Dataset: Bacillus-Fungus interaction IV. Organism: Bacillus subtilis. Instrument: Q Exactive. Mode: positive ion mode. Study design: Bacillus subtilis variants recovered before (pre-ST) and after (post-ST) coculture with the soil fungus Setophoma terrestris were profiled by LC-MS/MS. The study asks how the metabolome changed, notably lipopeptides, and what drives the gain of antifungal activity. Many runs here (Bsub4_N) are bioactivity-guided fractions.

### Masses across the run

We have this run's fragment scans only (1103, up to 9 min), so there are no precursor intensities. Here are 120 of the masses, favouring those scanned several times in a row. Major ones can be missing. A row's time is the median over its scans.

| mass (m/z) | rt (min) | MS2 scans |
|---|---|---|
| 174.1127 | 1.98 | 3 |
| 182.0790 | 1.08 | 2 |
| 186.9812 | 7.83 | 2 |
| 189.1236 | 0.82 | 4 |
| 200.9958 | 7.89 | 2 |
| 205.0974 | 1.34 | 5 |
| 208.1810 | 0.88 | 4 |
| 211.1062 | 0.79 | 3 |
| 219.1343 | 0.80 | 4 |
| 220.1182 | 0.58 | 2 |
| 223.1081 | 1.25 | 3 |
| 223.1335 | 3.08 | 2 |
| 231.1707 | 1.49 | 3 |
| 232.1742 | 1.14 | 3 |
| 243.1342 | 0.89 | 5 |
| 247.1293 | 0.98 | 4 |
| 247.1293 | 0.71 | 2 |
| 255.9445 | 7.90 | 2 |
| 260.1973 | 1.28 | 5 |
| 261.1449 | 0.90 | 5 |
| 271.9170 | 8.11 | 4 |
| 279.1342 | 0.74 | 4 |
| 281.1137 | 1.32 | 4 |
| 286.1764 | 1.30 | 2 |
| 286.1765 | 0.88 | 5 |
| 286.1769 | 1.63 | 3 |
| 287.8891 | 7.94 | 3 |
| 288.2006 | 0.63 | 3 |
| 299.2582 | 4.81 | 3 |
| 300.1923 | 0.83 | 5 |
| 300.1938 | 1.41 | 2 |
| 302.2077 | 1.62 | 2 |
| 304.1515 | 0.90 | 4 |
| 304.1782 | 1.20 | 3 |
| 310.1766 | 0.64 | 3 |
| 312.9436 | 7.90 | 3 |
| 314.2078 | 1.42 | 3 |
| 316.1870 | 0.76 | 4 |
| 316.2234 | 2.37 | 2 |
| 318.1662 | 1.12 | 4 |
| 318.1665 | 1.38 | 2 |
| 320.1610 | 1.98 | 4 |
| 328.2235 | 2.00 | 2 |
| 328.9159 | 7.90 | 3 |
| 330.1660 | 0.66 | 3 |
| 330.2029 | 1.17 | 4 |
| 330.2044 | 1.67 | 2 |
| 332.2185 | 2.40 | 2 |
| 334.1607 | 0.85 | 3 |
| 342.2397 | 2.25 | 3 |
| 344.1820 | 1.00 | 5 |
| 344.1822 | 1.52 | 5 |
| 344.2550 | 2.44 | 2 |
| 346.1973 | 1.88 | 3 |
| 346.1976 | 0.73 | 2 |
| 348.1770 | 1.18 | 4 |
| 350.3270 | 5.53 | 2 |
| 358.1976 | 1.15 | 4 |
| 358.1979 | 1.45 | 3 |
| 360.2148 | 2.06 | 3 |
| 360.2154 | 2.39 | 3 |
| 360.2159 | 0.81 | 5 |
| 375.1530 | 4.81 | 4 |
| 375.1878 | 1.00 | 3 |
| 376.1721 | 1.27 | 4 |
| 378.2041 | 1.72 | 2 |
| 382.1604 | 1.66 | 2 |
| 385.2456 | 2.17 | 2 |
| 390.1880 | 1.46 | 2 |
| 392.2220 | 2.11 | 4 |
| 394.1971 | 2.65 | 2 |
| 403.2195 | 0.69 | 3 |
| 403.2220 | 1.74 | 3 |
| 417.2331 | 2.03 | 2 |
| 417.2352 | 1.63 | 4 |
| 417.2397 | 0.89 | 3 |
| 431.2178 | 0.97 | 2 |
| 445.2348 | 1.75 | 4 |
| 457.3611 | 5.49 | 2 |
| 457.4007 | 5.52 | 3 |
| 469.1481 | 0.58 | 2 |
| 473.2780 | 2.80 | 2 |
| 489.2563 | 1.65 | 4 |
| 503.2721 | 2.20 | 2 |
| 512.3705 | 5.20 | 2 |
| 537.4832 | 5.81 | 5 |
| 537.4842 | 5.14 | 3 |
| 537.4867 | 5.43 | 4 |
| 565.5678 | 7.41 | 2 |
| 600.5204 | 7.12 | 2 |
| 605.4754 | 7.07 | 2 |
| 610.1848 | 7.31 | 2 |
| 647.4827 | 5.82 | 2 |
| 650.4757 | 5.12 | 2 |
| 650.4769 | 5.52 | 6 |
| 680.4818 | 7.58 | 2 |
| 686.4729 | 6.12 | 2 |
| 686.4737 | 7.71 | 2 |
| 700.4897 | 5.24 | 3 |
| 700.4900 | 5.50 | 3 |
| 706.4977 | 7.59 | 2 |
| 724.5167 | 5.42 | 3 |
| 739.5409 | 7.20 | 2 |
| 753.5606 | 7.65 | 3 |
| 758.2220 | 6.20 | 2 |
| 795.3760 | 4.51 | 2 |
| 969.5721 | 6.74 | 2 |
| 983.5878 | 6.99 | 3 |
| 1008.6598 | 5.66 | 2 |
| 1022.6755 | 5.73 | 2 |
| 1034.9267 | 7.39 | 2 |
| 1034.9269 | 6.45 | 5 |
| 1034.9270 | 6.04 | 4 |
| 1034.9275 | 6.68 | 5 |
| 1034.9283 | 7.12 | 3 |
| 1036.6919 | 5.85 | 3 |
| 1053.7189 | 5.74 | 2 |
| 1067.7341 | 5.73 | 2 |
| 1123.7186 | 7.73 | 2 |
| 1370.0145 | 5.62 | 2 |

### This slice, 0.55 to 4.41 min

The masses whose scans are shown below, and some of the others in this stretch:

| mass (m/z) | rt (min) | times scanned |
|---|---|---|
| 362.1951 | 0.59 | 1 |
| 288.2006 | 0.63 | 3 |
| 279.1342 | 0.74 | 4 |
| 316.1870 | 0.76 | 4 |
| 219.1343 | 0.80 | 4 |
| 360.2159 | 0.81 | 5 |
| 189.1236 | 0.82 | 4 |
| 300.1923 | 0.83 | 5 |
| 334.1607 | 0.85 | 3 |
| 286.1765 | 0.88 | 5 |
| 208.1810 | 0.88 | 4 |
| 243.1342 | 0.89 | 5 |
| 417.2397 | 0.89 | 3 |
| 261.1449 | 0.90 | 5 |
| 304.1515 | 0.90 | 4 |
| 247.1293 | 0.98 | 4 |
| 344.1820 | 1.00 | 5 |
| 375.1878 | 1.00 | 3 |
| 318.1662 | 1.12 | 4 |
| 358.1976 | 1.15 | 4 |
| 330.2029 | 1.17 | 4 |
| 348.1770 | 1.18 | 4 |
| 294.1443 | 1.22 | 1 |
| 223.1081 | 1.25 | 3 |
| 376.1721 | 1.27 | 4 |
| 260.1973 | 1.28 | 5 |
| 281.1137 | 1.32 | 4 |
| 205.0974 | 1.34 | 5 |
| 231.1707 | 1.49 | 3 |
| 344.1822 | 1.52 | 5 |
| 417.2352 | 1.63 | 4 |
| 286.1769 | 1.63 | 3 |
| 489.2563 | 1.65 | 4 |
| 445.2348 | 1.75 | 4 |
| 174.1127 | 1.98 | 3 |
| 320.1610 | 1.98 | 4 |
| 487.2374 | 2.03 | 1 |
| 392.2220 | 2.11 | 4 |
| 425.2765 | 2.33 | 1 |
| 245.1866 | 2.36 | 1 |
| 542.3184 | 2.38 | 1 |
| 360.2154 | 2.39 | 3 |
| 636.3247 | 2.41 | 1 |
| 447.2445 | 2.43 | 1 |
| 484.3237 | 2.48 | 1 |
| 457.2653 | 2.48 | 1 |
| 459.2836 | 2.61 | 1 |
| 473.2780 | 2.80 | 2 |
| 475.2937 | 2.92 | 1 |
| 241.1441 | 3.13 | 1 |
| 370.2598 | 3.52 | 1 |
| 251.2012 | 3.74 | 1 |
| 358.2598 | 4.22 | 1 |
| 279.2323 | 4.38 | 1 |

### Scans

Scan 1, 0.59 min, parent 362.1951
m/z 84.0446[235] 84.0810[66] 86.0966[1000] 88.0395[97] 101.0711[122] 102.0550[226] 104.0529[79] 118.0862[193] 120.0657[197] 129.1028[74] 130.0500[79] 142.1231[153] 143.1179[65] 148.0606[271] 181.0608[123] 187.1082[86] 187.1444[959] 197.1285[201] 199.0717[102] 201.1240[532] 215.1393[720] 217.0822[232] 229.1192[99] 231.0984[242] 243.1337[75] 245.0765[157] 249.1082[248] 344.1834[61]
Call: Fragments with one fitting formula: 148.0606 C5H10NO4+, 143.1179 C7H15N2O+, 142.1231 C8H16NO+, 130.0500 C5H8NO3+, 129.1028 C6H13N2O+, 120.0657 C4H10NO3+, 118.0862 C5H12NO2+, 102.0550 C4H8NO2+, 101.0711 C4H9N2O+, 88.0395 C3H6NO2+, 86.0966 C5H12N+, 84.0810 C5H10N+, 84.0446 C4H6NO+. Commonly read as 86.0966 (leucine or isoleucine immonium), 84.0446 (glutamate or glutamine fragment), though other structures fit.

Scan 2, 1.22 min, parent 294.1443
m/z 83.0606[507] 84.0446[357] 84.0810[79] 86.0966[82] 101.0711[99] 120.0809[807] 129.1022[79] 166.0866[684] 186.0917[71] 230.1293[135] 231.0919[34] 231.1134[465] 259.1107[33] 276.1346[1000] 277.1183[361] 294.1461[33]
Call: [M+H]+ of C14H19N3O4; a weak lead is Gln-Phe, NC(=O)CCC(N)C(=O)NC(Cc1ccccc1)C(=O)O or something close to it. Confidence 0.69.
Peaks: 294.1461 C14H20N3O4+ precursor | 277.1183 C14H17N2O4+ (loss of NH3) | 276.1346 C14H18N3O3+ (loss of H2O) | 231.1134 C13H15N2O2+ (loss of CH5NO2) | 230.1293 C13H16N3O+ (loss of CH2O2 + H2O) | 186.0917 C12H12NO+ | 166.0866 C9H12NO2+ | 129.1022 C6H13N2O+ | 120.0809 C8H10N+ | 101.0711 C4H9N2O+ | 86.0966 C5H12N+ | 84.0810 C5H10N+ | 84.0446 C4H6NO+ | 83.0606 C4H7N2+

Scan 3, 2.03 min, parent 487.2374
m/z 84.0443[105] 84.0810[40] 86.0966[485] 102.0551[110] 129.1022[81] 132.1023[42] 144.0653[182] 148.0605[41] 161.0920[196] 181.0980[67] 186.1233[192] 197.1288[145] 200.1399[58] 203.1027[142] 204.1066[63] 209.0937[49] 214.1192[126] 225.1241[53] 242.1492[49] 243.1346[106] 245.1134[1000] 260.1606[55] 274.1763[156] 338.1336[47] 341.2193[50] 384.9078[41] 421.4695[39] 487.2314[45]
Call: Fragments with one fitting formula: 161.0920 C6H13N2O3+, 144.0653 C6H10NO3+, 129.1022 C6H13N2O+, 102.0551 C4H8NO2+, 86.0966 C5H12N+, 84.0443 C4H6NO+. Commonly read as 86.0966 (leucine or isoleucine immonium), though other structures fit.

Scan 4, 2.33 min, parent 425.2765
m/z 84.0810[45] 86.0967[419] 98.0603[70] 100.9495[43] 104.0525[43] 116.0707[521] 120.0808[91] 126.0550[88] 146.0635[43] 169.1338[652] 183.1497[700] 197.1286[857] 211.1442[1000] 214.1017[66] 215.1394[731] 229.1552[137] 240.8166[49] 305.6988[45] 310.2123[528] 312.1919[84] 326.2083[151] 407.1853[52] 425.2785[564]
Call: Likely formula C21H36N4O5 ([M+H]+, ion C21H37N4O5+). Confidence 0.98.
Peaks: 425.2785 C21H37N4O5+ precursor | 326.2083 C16H28N3O4+ (loss of C5H9NO) | 312.1919 C15H26N3O4+ | 310.2123 C16H28N3O3+ | 229.1552 C11H21N2O3+ | 215.1394 C10H19N2O3+ | 211.1442 C11H19N2O2+ | 197.1286 C10H17N2O2+ | 183.1497 C10H19N2O+ | 169.1338 C9H17N2O+ | 126.0550 C6H8NO2+ | 120.0808 C8H10N+ | 116.0707 C5H10NO2+ | 98.0603 C5H8NO+ | 86.0967 C5H12N+ | 84.0810 C5H10N+
Ranked candidates for C21H36N4O5 [M+H]+: CC(C)CC(N)C(=O)N1CCCC1C(=O)NC(C(=O)N1CCCC1C(=O)O)C(C)C (in silico) (14%) | CCC(C)C(N)C(=O)N1CCCC1C(=O)NC(C(=O)N1CCCC1C(=O)O)C(C)C (in silico) (4%) | other (82%)

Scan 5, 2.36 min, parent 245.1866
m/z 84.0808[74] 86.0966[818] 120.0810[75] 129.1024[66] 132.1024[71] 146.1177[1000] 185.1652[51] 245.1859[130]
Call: Likely formula C12H24N2O3 ([M+H]+, ion C12H25N2O3+). Confidence 0.94. Class: Carboxylic acids and derivatives.
Peaks: 245.1859 C12H25N2O3+ precursor | 185.1652 C10H21N2O+ (loss of C2H4O2) | 146.1177 C7H16NO2+ (loss of C5H9NO) | 132.1024 C6H14NO2+ | 129.1024 C6H13N2O+ | 120.0810 C8H10N+ | 86.0966 C5H12N+ | 84.0808 C5H10N+

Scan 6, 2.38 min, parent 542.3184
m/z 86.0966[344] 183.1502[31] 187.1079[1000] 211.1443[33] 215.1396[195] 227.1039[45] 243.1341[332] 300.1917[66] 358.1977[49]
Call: Likely formula C25H43N5O8 ([M+H]+, ion C25H44N5O8+). Confidence 0.97.
Peaks: 358.1977 C16H28N3O6+ | 300.1917 C14H26N3O4+ | 243.1341 C11H19N2O4+ | 227.1039 C10H15N2O4+ | 215.1396 C10H19N2O3+ | 187.1079 C8H15N2O3+ | 86.0966 C5H12N+

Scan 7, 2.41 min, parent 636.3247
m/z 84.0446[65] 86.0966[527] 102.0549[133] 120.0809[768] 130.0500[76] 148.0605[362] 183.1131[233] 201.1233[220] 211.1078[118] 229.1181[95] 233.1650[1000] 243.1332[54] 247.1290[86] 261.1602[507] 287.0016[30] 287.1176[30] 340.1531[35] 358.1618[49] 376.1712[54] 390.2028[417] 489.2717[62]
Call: Likely formula C30H45N5O10 ([M+H]+, ion C30H46N5O10+). Confidence 1.00.
Peaks: 390.2028 C20H28N3O5+ | 376.1712 C15H26N3O8+ | 358.1618 C15H24N3O7+ | 261.1602 C15H21N2O2+ | 247.1290 C10H19N2O5+ | 233.1650 C14H21N2O+ | 229.1181 C10H17N2O4+ | 211.1078 C10H15N2O3+ | 201.1233 C9H17N2O3+ | 183.1131 C9H15N2O2+ | 148.0605 C5H10NO4+ | 130.0500 C5H8NO3+ | 120.0809 C8H10N+ | 102.0549 C4H8NO2+ | 86.0966 C5H12N+ | 84.0446 C4H6NO+
Ranked candidates for C30H45N5O10 [M+H]+: CC(C)CC(NC(=O)C(N)Cc1ccccc1)C(=O)NC(CCC(=O)O)C(=O)NC(CCC(=O)O)C(=O)NC(C(=O)O)C(C)C (11%) | CC(C)CC(NC(=O)C(N)Cc1ccccc1)C(=O)NC(CCC(=O)O)C(=O)NC(C(=O)NC(CCC(=O)O)C(=O)O)C(C)C (in silico) (9%) | CCC(C)C(NC(=O)C(N)Cc1ccccc1)C(=O)NC(CCC(=O)O)C(=O)NC(C(=O)NC(CCC(=O)O)C(=O)O)C(C)C (in silico) (5%) | other (75%)

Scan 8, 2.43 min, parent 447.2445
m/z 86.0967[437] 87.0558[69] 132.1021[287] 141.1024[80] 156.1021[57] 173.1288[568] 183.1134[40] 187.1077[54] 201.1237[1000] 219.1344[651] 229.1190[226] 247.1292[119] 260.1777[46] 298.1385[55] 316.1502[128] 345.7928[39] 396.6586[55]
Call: Likely formula C19H34N4O8 ([M+H]+, ion C19H35N4O8+). Confidence 0.99.
Peaks: 316.1502 C13H22N3O6+ | 247.1292 C10H19N2O5+ | 229.1190 C10H17N2O4+ | 219.1344 C9H19N2O4+ | 201.1237 C9H17N2O3+ | 187.1077 C8H15N2O3+ | 183.1134 C9H15N2O2+ | 173.1288 C8H17N2O2+ | 156.1021 C8H14NO2+ | 141.1024 C7H13N2O+ | 132.1021 C6H14NO2+ | 87.0558 C3H7N2O+ | 86.0967 C5H12N+

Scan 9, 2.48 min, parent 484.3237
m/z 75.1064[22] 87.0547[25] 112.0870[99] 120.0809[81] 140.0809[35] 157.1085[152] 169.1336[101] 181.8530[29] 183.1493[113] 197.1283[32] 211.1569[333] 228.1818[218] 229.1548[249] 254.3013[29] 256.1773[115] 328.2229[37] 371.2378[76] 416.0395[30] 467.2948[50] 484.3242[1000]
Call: Likely formula C22H41N7O5 ([M+H]+, ion C22H42N7O5+). Confidence 0.97.
Peaks: 484.3242 C22H42N7O5+ precursor | 328.2229 C16H30N3O4+ | 256.1773 C11H22N5O2+ | 229.1548 C11H21N2O3+ | 228.1818 C10H22N5O+ | 197.1283 C10H17N2O2+ | 183.1493 C10H19N2O+ | 169.1336 C9H17N2O+ | 157.1085 C6H13N4O+ | 120.0809 C8H10N+ | 112.0870 C5H10N3+ | 87.0547 C3H7N2O+
Ranked candidates for C22H41N7O5 [M+H]+: CCC(C)C(NC(=O)C1CCCN1C(=O)C(NC(=O)C(N)CCCNC(=N)N)C(C)C)C(=O)O (in silico) (8%) | CC(C)CC(NC(=O)C1CCCN1C(=O)C(NC(=O)C(N)CCCNC(=N)N)C(C)C)C(=O)O (in silico) (7%) | other (85%)

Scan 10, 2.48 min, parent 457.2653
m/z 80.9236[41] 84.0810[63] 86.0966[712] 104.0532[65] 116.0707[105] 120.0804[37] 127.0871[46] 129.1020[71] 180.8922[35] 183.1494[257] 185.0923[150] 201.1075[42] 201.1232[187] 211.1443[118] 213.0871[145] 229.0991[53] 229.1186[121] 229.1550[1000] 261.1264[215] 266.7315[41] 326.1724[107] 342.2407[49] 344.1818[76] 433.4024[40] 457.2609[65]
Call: Likely formula C21H36N4O7 ([M+H]+, ion C21H37N4O7+). Confidence 0.95. Class: Polypeptides.
Peaks: 457.2609 C21H37N4O7+ precursor | 344.1818 C15H26N3O6+ | 326.1724 C15H24N3O5+ | 229.1550 C11H21N2O3+ | 229.1186 C10H17N2O4+ | 213.0871 C9H13N2O4+ | 211.1443 C11H19N2O2+ | 201.1232 C9H17N2O3+ | 185.0923 C8H13N2O3+ | 183.1494 C10H19N2O+ | 129.1020 C6H13N2O+ | 127.0871 C6H11N2O+ | 116.0707 C5H10NO2+ | 86.0966 C5H12N+ | 84.0810 C5H10N+

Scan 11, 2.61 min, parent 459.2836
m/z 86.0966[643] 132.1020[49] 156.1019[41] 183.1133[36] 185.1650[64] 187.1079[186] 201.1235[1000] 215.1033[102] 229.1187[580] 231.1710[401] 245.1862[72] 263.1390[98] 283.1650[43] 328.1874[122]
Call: Likely formula C21H38N4O7 ([M+H]+, ion C21H39N4O7+). Confidence 0.95.
Peaks: 328.1874 C15H26N3O5+ | 283.1650 C14H23N2O4+ | 245.1862 C12H25N2O3+ | 231.1710 C11H23N2O3+ | 229.1187 C10H17N2O4+ | 215.1033 C9H15N2O4+ | 201.1235 C9H17N2O3+ | 187.1079 C8H15N2O3+ | 185.1650 C10H21N2O+ | 156.1019 C8H14NO2+ | 132.1020 C6H14NO2+ | 86.0966 C5H12N+

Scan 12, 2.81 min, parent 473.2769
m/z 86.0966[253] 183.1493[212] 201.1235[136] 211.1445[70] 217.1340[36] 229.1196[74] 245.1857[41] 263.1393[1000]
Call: Likely formula C25H36N4O5 ([M+H]+, ion C25H37N4O5+). Confidence 0.98. Class: Polypeptides.
Peaks: 263.1393 C14H19N2O3+ | 245.1857 C12H25N2O3+ | 229.1196 C10H17N2O4+ | 211.1445 C11H19N2O2+ | 201.1235 C9H17N2O3+ | 183.1493 C10H19N2O+ | 86.0966 C5H12N+
Ranked candidates for C25H36N4O5 [M+H]+: CCC(C)C(NC(=O)C1CCCN1)C(=O)N1CCCC1C(=O)NC(Cc1ccccc1)C(=O)O (in silico) (14%) | CC(C)CC(NC(=O)C1CCCN1)C(=O)N1CCCC1C(=O)NC(Cc1ccccc1)C(=O)O (in silico) (4%) | other (82%)

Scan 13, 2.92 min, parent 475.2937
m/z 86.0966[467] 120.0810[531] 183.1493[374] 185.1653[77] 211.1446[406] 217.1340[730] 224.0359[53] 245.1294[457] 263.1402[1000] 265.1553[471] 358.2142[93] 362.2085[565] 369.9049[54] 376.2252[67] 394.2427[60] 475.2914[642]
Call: Likely formula C25H38N4O5 ([M+H]+, ion C25H39N4O5+). Confidence 0.99. Class: Polypeptides.
Peaks: 475.2914 C25H39N4O5+ precursor | 362.2085 C19H28N3O4+ | 265.1553 C14H21N2O3+ | 263.1402 C14H19N2O3+ | 245.1294 C14H17N2O2+ | 217.1340 C13H17N2O+ | 211.1446 C11H19N2O2+ | 185.1653 C10H21N2O+ | 183.1493 C10H19N2O+ | 120.0810 C8H10N+ | 86.0966 C5H12N+
Ranked candidates for C25H38N4O5 [M+H]+: CC(C)CC(N)C(=O)N1CCCC1C(=O)NC(Cc1ccccc1)C(=O)NC(C(=O)O)C(C)C (in silico) (9%) | CCC(C)C(N)C(=O)N1CCCC1C(=O)NC(Cc1ccccc1)C(=O)NC(C(=O)O)C(C)C (in silico) (7%) | other (84%)

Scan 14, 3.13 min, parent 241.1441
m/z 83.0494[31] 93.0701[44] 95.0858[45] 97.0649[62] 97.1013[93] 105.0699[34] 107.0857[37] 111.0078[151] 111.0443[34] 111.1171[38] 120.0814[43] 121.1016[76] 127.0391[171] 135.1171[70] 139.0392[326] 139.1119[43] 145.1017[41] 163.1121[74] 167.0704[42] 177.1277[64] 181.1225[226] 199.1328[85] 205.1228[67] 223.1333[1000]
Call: Likely formula C13H20O4 ([M+H]+, ion C13H21O4+). Confidence 0.97.
Peaks: 223.1333 C13H19O3+ (loss of H2O) | 205.1228 C13H17O2+ (loss of 2 H2O) | 199.1328 C11H19O3+ (loss of C2H2O) | 181.1225 C11H17O2+ (loss of C2H4O2) | 177.1277 C12H17O+ (loss of CH2O2 + H2O) | 167.0704 C9H11O3+ (loss of C4H10O) | 163.1121 C11H15O+ (loss of C2H6O3) | 145.1017 C11H13+ | 139.1119 C9H15O+ | 139.0392 C7H7O3+ | 135.1171 C10H15+ | 127.0391 C6H7O3+ | 121.1016 C9H13+ | 111.0078 C5H3O3+ | 97.1013 C7H13+ | 97.0649 C6H9O+ | 95.0858 C7H11+ | 93.0701 C7H9+
Ranked candidates for C13H20O4 [M+H]+: O=c1cc(O)cc(CCCCCCCCO)o1 (in silico) (8%) | CC(O)CCCCCCc1cc(O)cc(=O)o1 (in silico) (3%) | other (89%)

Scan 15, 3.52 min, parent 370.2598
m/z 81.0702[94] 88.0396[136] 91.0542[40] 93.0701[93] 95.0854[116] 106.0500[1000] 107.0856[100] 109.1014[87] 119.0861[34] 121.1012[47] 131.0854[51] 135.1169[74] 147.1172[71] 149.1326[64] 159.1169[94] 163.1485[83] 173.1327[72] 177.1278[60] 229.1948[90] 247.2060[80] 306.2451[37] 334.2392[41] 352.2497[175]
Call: Level 3: related to FA 17:1 amide of serine, with +O -H2 (+13.9793 Da). 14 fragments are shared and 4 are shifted. So [M+H]+ of C20H35NO5. Most simply CH2 oxidized to a carbonyl, position undetermined. Treat the relationship as a lead only.
Peaks: 352.2497 C20H34NO4+ (loss of H2O) | 247.2060 C17H27O+ | 177.1278 C12H17O+ | 163.1485 C12H19+ | 149.1326 C11H17+ | 135.1169 C10H15+ | 121.1012 C9H13+ | 109.1014 C8H13+ | 107.0856 C8H11+ | 106.0500 C3H8NO3+ | 95.0854 C7H11+ | 93.0701 C7H9+ | 91.0542 C7H7+ | 88.0396 C3H6NO2+ | 81.0702 C6H9+

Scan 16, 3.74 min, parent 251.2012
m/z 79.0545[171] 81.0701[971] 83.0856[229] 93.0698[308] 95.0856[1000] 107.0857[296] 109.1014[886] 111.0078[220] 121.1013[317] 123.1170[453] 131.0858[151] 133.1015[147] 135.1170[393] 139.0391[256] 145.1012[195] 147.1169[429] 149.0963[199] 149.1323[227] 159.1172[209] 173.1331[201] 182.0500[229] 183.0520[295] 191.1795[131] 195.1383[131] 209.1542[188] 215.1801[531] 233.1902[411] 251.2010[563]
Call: The ion is C16H27O2+. Confidence 1.00.
Peaks: 251.2010 C16H27O2+ precursor | 233.1902 C16H25O+ (loss of H2O) | 215.1801 C16H23+ (loss of 2 H2O) | 209.1542 C13H21O2+ (loss of C3H6) | 195.1383 C12H19O2+ (loss of C4H8) | 191.1795 C14H23+ (loss of C2H4O2) | 173.1331 C13H17+ | 149.1323 C11H17+ | 149.0963 C10H13O+ | 147.1169 C11H15+ | 135.1170 C10H15+ | 133.1015 C10H13+ | 131.0858 C10H11+ | 123.1170 C9H15+ | 121.1013 C9H13+ | 109.1014 C8H13+ | 107.0857 C8H11+ | 95.0856 C7H11+ | 93.0698 C7H9+ | 83.0856 C6H11+ | 81.0701 C6H9+ | 79.0545 C6H7+

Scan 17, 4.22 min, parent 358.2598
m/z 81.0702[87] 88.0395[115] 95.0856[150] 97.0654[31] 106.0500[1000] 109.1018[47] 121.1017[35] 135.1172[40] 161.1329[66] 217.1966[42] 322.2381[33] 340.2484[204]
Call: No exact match. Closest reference: FA 13:1 amide of serine ([M+H]+ 300.2169), shifted by +58.0419 (+C3H6O). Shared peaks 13, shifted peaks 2. Likely C19H35NO5, observed as [M+H]+. The scaffold is a hypothesis.
Peaks: 340.2484 C19H34NO4+ (loss of H2O) | 135.1172 C10H15+ | 121.1017 C9H13+ | 109.1018 C8H13+ | 106.0500 C3H8NO3+ | 97.0654 C6H9O+ | 95.0856 C7H11+ | 88.0395 C3H6NO2+ | 81.0702 C6H9+

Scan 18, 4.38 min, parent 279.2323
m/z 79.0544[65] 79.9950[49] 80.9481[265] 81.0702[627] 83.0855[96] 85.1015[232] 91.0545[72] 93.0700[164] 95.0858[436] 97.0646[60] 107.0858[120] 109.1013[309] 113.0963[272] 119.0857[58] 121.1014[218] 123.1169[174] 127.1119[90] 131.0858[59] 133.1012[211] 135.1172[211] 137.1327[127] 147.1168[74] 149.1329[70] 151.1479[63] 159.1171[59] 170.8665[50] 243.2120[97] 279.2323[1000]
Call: The ion is C18H31O2+. Confidence 1.00.
Peaks: 279.2323 C18H31O2+ precursor | 243.2120 C18H27+ (loss of 2 H2O) | 151.1479 C11H19+ | 149.1329 C11H17+ | 147.1168 C11H15+ | 137.1327 C10H17+ | 135.1172 C10H15+ | 133.1012 C10H13+ | 131.0858 C10H11+ | 127.1119 C8H15O+ | 123.1169 C9H15+ | 121.1014 C9H13+ | 119.0857 C9H11+ | 113.0963 C7H13O+ | 109.1013 C8H13+ | 107.0858 C8H11+ | 97.0646 C6H9O+ | 95.0858 C7H11+ | 93.0700 C7H9+ | 91.0545 C7H7+ | 85.1015 C6H13+ | 83.0855 C6H11+ | 81.0702 C6H9+ | 79.0544 C6H7+

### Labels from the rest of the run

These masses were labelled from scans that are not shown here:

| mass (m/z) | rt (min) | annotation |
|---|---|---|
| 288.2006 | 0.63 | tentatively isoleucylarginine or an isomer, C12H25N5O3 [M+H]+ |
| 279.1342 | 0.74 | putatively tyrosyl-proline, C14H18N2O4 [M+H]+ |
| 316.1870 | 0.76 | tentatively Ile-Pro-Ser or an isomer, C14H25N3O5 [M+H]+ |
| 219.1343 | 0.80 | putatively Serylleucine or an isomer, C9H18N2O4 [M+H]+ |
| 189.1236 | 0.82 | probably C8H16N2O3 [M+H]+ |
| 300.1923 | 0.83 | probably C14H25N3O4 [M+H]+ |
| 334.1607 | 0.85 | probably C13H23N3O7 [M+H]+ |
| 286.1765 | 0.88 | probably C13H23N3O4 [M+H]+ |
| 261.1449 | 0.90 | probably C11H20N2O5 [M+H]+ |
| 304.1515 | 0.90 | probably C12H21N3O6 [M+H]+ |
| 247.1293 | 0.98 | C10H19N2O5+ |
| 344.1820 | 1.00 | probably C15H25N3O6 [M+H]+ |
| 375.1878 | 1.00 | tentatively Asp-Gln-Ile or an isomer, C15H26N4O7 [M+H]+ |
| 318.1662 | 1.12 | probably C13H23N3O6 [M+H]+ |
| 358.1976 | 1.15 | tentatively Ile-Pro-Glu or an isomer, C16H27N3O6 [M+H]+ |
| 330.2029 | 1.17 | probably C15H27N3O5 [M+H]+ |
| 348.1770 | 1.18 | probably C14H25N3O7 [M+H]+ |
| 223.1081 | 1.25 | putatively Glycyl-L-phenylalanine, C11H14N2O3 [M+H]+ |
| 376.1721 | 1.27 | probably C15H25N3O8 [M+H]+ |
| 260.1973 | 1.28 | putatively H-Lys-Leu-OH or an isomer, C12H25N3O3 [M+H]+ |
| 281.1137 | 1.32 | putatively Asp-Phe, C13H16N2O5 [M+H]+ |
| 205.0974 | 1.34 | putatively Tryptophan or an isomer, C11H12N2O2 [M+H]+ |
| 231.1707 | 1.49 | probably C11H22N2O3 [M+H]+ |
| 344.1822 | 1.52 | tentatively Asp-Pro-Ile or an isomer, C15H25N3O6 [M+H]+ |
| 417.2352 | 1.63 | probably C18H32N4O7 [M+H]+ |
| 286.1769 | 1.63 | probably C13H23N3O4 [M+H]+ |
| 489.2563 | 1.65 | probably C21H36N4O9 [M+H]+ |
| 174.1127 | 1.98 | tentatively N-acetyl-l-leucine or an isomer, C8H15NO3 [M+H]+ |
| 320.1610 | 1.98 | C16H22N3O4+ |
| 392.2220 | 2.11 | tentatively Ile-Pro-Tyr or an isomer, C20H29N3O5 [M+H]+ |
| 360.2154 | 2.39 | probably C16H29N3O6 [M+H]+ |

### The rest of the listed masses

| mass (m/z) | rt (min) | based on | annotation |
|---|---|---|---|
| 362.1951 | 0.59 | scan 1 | unlabelled |
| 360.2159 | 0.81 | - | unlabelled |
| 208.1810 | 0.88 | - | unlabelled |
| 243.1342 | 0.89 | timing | probably [M+H-H2O]+ of the molecule that gives 261.1449 (C11H20N2O5) |
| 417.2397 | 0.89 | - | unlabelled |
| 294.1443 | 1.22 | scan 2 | tentatively Gln-Phe or an isomer, C14H19N3O4 [M+H]+ |
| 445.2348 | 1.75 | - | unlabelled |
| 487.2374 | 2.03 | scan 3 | unlabelled |
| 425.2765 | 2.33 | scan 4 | probably C21H36N4O5 [M+H]+ |
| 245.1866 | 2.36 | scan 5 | probably C12H24N2O3 [M+H]+ |
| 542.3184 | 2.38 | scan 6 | probably C25H43N5O8 [M+H]+ |
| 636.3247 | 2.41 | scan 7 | probably C30H45N5O10 [M+H]+ |
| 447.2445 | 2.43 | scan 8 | probably C19H34N4O8 [M+H]+ |
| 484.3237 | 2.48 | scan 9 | probably C22H41N7O5 [M+H]+ |
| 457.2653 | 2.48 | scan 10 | probably C21H36N4O7 [M+H]+ |
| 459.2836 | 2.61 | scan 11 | probably C21H38N4O7 [M+H]+ |
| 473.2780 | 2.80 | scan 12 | probably C25H36N4O5 [M+H]+ |
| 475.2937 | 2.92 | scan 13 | probably C25H38N4O5 [M+H]+ |
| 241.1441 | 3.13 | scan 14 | probably C13H20O4 [M+H]+ |
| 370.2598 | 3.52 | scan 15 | probably C20H35NO5 [M+H]+ |
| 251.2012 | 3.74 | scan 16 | C16H27O2+ |
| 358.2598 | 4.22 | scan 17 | probably C19H35NO5 [M+H]+ |
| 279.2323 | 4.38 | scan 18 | C18H31O2+ |

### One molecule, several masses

- At 0.90 min, 2 masses probably come from one molecule, C11H20N2O5: 261.1449 [M+H]+ and 243.1342 [M+H-H2O]+.